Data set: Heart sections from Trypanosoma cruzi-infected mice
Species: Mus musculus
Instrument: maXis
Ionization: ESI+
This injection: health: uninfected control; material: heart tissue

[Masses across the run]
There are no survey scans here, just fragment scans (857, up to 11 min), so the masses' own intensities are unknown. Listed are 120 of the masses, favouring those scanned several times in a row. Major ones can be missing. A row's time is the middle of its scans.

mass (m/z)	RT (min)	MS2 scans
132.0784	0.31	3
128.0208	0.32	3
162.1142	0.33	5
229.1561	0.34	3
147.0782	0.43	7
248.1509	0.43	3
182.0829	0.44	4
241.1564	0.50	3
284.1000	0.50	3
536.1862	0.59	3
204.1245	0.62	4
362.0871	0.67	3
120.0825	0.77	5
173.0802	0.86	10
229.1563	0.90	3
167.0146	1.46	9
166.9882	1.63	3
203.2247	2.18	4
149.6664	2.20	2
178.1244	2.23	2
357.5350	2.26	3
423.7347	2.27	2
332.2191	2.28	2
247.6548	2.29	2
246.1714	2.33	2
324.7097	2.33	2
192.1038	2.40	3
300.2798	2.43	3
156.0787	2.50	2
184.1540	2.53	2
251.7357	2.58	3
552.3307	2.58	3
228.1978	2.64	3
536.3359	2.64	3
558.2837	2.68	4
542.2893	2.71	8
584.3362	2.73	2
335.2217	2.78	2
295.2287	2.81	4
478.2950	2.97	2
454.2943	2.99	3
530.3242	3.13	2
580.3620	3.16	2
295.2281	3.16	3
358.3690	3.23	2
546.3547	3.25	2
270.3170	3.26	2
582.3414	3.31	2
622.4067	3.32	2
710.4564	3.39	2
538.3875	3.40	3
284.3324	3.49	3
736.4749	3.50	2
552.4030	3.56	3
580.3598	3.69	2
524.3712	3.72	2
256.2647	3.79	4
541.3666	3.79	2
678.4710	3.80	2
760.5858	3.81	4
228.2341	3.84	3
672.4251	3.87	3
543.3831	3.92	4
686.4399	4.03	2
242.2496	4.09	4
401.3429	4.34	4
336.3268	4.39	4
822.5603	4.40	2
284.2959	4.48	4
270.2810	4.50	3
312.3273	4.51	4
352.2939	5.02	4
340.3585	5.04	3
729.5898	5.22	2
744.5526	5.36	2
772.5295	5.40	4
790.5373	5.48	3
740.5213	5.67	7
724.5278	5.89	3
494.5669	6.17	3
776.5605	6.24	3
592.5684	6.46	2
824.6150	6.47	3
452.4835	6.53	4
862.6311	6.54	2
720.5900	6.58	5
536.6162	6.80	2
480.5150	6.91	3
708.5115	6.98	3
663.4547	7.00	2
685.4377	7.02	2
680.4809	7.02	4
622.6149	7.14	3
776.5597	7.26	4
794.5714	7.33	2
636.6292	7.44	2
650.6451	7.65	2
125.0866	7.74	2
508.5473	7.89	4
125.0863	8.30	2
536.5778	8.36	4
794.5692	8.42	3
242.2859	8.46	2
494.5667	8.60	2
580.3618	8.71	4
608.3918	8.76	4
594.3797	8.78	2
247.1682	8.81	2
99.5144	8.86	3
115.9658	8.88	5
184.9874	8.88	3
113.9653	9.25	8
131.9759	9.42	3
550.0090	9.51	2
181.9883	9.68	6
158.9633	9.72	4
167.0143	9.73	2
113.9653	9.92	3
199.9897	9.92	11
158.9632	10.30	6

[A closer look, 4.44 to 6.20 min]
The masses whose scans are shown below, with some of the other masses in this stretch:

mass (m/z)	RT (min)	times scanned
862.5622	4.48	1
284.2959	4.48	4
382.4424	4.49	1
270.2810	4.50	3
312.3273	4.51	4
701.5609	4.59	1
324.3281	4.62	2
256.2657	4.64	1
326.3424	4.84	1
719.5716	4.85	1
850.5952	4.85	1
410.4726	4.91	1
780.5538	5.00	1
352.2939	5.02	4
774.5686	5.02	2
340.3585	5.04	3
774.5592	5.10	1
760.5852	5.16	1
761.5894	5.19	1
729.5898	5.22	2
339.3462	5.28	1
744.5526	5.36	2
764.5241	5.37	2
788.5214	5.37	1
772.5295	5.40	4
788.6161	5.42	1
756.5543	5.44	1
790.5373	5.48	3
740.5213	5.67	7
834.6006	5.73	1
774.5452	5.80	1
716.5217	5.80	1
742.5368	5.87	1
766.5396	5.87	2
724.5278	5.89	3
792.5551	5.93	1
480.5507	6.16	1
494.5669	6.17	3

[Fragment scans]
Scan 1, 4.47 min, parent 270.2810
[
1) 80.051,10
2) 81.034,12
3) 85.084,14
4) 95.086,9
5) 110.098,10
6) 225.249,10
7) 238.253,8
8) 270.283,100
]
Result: Best ion formula, uncertain: C17H36NO+. A better scan would help confirm this.

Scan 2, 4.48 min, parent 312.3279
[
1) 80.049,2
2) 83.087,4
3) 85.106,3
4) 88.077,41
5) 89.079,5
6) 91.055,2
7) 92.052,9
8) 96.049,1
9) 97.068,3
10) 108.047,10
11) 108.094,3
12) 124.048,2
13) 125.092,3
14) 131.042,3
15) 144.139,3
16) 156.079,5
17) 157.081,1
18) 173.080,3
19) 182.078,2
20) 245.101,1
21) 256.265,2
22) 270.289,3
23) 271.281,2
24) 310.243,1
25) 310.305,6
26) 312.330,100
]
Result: C20H42NO+; most likely C20H41NO as [M+H]+. No structure assigned. A better scan would help confirm this. Confidence 0.73.
Peak assignments: 83.087 C6H11+; 88.077 C4H10NO+; 144.139 C8H18NO+; 256.265 C16H34NO+ (loss of C4H8); 312.330 C20H42NO+ precursor

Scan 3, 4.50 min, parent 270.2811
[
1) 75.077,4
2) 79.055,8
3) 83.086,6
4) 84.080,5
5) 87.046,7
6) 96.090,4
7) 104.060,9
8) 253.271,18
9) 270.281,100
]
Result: Best ion formula, uncertain: C17H36NO+. A better scan would help confirm this.

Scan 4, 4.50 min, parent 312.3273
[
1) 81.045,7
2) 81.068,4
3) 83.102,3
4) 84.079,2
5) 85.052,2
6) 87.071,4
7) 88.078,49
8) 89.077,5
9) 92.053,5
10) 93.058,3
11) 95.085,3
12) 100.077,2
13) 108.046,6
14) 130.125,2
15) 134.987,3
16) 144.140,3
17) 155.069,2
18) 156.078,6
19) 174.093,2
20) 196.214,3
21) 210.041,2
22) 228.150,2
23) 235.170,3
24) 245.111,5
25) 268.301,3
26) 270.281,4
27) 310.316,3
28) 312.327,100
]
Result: Best ion formula, uncertain: C20H42NO+. A better scan would help confirm this.

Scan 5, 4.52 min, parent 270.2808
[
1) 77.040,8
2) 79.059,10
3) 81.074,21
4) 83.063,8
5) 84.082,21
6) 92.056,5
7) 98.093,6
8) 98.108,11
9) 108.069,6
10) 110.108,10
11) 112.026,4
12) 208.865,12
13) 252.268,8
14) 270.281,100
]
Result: Best ion formula, uncertain: C17H36NO+. A better scan would help confirm this.

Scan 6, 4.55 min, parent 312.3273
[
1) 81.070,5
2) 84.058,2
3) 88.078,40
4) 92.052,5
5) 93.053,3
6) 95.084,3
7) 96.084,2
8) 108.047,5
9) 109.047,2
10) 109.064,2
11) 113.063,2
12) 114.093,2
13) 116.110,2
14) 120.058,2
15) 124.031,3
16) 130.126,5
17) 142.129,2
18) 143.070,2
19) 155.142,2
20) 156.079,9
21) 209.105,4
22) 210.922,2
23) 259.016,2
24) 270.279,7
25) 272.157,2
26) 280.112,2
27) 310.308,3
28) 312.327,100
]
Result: Best ion formula, uncertain: C20H42NO+. A better scan would help confirm this.

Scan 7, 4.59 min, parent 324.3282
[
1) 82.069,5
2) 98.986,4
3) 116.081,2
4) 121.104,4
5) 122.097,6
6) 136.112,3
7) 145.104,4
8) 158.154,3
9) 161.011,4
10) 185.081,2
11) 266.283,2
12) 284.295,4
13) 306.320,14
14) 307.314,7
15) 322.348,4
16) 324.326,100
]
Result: Best ion formula, uncertain: C21H42NO+. A better scan would help confirm this.

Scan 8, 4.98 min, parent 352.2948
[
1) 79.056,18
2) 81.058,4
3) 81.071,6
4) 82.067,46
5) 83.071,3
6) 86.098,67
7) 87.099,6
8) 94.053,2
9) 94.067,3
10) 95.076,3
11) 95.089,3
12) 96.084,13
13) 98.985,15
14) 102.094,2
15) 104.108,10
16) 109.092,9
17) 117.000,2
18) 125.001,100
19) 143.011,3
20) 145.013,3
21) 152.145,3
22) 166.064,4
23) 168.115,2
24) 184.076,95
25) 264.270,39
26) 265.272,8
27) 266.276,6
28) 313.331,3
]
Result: Small ions: 104.108 C5H14NO+, 86.098 C5H12N+, 82.067 C5H8N+, 81.071 C6H9+, 79.056 C6H7+.

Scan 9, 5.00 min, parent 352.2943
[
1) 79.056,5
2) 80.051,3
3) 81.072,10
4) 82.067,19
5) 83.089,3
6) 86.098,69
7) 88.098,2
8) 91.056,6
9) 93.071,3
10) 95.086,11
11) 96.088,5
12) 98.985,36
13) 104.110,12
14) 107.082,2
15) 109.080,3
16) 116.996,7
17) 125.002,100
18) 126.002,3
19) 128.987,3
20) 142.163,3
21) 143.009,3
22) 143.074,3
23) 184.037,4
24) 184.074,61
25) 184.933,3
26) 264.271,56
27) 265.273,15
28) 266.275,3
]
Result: Small ions: 95.086 C7H11+, 86.098 C5H12N+, 82.067 C5H8N+, 81.072 C6H9+.

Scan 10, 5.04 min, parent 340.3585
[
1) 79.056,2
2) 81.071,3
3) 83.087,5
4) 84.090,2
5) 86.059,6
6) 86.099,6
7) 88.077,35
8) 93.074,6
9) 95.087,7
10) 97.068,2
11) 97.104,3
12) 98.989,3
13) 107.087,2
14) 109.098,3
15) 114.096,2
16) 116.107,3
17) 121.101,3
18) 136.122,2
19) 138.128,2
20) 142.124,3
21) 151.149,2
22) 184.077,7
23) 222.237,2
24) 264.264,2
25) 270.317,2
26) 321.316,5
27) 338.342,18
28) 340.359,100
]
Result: C22H46NO+; most likely C22H45NO as [M+H]+. No structure assigned. A better scan would help confirm this. Confidence 0.77.
Possible structures for C22H45NO [M+H]+ (probability): Docosanamide, CCCCCCCCCCCCCCCCCCCCCC(N)=O, p=0.32; other, p=0.68
Peak assignments: 81.071 C6H9+; 83.087 C6H11+; 86.059 C4H8NO+; 88.077 C4H10NO+; 95.087 C7H11+; 107.087 C8H11+; 116.107 C6H14NO+; 121.101 C9H13+; 138.128 C9H16N+; 142.124 C8H16NO+; 151.149 C11H19+; 270.317 C18H40N+ (loss of C4H6O); 340.359 C22H46NO+ precursor

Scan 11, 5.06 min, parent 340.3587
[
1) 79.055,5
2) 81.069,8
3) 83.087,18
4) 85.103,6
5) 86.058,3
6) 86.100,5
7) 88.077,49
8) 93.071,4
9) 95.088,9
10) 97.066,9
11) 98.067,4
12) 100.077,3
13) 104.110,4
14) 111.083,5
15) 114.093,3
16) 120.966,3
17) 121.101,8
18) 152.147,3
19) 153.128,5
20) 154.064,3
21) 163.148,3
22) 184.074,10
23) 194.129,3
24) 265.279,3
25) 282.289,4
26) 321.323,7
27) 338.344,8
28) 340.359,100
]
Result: Best ion formula, uncertain: C22H46NO+. A better scan would help confirm this. Confidence 0.82.
Peak assignments: 79.055 C6H7+; 81.069 C6H9+; 83.087 C6H11+; 88.077 C4H10NO+; 93.071 C7H9+; 97.066 C6H9O+; 100.077 C5H10NO+; 121.101 C9H13+; 153.128 C10H17O+; 163.148 C12H19+; 340.359 C22H46NO+ precursor

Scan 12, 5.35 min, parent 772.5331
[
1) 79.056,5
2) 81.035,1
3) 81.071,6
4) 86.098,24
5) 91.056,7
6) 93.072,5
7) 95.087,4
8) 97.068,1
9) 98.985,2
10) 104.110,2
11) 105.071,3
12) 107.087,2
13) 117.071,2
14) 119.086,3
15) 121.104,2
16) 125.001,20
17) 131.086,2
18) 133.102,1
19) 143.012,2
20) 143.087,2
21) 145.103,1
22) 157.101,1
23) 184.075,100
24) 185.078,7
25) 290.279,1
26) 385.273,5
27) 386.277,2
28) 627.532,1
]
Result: Small ions: 86.098 C5H12N+, 81.071 C6H9+.

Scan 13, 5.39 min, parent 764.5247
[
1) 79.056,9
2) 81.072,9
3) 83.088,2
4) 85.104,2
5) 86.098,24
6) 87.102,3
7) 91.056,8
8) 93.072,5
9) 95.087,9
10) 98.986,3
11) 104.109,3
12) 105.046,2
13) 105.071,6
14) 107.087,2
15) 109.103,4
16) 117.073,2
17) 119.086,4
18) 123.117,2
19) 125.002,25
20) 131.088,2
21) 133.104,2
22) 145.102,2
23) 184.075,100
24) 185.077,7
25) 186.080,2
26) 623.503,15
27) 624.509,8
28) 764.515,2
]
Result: Best ion formula, uncertain: C43H75NO8P+. Confidence 0.76. Class: Glycerophospholipids.
Peak assignments: 79.056 C6H7+; 81.072 C6H9+; 86.098 C5H12N+; 91.056 C7H7+; 95.087 C7H11+; 105.071 C8H9+; 624.509 C37H71NO4P+; 764.515 C43H75NO8P+ precursor

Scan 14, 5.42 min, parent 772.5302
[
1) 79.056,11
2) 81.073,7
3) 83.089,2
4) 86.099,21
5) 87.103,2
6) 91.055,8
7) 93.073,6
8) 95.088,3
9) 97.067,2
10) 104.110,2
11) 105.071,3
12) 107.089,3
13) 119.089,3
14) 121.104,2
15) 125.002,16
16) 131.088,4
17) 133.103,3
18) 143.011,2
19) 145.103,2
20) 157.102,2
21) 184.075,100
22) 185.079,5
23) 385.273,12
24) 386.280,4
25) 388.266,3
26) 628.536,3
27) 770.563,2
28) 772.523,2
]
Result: Best ion formula, uncertain: C45H75NO7P+. This ion alone may not settle the call. Confidence 0.63.
Peak assignments: 79.056 C6H7+; 91.055 C7H7+; 772.523 C45H75NO7P+ precursor

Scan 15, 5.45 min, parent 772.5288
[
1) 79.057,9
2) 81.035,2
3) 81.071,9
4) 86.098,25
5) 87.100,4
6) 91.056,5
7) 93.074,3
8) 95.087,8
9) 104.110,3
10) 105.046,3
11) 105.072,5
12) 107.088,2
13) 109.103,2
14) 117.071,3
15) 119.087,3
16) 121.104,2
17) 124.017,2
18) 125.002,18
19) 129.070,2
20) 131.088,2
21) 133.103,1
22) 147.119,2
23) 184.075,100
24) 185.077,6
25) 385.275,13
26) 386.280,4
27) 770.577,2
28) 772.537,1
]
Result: Best ion formula, uncertain: C45H75NO7P+. This ion alone may not settle the call. Confidence 0.65.
Peak assignments: 81.071 C6H9+; 86.098 C5H12N+; 95.087 C7H11+; 772.537 C45H75NO7P+ precursor

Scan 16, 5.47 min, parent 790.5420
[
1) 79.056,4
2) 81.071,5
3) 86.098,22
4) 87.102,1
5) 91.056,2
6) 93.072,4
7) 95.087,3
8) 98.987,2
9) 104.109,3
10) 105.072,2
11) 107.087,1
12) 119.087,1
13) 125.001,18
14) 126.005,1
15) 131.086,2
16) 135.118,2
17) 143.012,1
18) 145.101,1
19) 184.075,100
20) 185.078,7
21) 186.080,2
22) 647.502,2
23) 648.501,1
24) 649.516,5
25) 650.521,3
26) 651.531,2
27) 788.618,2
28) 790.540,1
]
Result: Best ion formula, uncertain: C45H77NO8P+. Confidence 0.86. Class: Glycerophospholipids.
Peak assignments: 81.071 C6H9+; 86.098 C5H12N+; 790.540 C45H77NO8P+ precursor

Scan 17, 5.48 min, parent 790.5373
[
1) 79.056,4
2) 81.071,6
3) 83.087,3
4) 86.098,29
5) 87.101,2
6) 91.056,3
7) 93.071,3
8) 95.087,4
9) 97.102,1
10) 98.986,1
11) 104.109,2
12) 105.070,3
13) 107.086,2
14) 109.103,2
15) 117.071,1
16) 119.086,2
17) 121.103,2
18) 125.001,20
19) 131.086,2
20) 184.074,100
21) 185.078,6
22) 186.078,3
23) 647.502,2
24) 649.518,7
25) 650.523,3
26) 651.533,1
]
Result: Best ion formula, uncertain: C45H77NO8P+. Confidence 0.86. Class: Glycerophospholipids.
Peak assignments: 81.071 C6H9+; 86.098 C5H12N+; 95.087 C7H11+

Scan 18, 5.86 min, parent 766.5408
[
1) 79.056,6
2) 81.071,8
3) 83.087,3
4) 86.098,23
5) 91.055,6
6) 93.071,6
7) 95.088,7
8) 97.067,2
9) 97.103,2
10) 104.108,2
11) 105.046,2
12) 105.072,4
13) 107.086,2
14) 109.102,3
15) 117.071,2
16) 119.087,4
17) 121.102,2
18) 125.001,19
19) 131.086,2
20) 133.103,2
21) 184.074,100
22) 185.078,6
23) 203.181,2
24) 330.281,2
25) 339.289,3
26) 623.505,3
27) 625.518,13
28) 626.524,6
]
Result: Ion formula C43H77NO8P+; adduct and structure open. Confidence 0.96. Class: Glycerophospholipids. A better scan would help confirm this.
Peak assignments: 79.056 C6H7+; 81.071 C6H9+; 86.098 C5H12N+; 91.055 C7H7+; 93.071 C7H9+

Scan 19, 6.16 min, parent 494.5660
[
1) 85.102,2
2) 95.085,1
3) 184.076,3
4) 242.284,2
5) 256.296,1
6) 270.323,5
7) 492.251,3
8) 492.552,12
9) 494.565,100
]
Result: Best ion formula, uncertain: C34H72N+.

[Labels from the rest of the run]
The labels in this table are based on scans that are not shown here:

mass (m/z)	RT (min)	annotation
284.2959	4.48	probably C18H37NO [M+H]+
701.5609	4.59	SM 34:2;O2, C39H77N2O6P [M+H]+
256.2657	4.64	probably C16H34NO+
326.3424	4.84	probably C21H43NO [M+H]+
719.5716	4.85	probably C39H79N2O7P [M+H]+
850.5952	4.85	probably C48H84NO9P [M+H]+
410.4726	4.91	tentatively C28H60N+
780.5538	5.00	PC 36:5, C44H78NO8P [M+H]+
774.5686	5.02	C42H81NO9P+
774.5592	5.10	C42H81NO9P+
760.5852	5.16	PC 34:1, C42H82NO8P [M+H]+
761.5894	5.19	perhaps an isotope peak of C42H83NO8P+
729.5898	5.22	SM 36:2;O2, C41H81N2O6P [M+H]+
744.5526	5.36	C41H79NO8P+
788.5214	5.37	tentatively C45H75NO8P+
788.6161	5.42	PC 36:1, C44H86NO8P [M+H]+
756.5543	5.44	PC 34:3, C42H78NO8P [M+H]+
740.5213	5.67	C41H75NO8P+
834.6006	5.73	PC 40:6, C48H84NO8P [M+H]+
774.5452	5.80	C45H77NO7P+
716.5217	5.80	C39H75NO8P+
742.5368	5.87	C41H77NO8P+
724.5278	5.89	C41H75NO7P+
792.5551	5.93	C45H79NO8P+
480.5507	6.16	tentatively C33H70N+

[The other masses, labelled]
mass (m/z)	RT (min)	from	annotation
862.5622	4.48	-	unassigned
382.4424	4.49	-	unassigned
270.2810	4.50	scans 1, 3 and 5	tentatively C17H36NO+
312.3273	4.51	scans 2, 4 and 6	probably C20H41NO [M+H]+
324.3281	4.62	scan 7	tentatively C21H42NO+
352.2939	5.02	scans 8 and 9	unassigned
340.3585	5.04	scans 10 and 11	probably C22H45NO [M+H]+
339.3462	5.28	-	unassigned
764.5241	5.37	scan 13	tentatively C43H75NO8P+
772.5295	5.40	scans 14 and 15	tentatively C45H75NO7P+
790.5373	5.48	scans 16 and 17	tentatively C45H77NO8P+
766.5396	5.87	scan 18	probably C43H77NO8P+
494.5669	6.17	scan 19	tentatively C34H72N+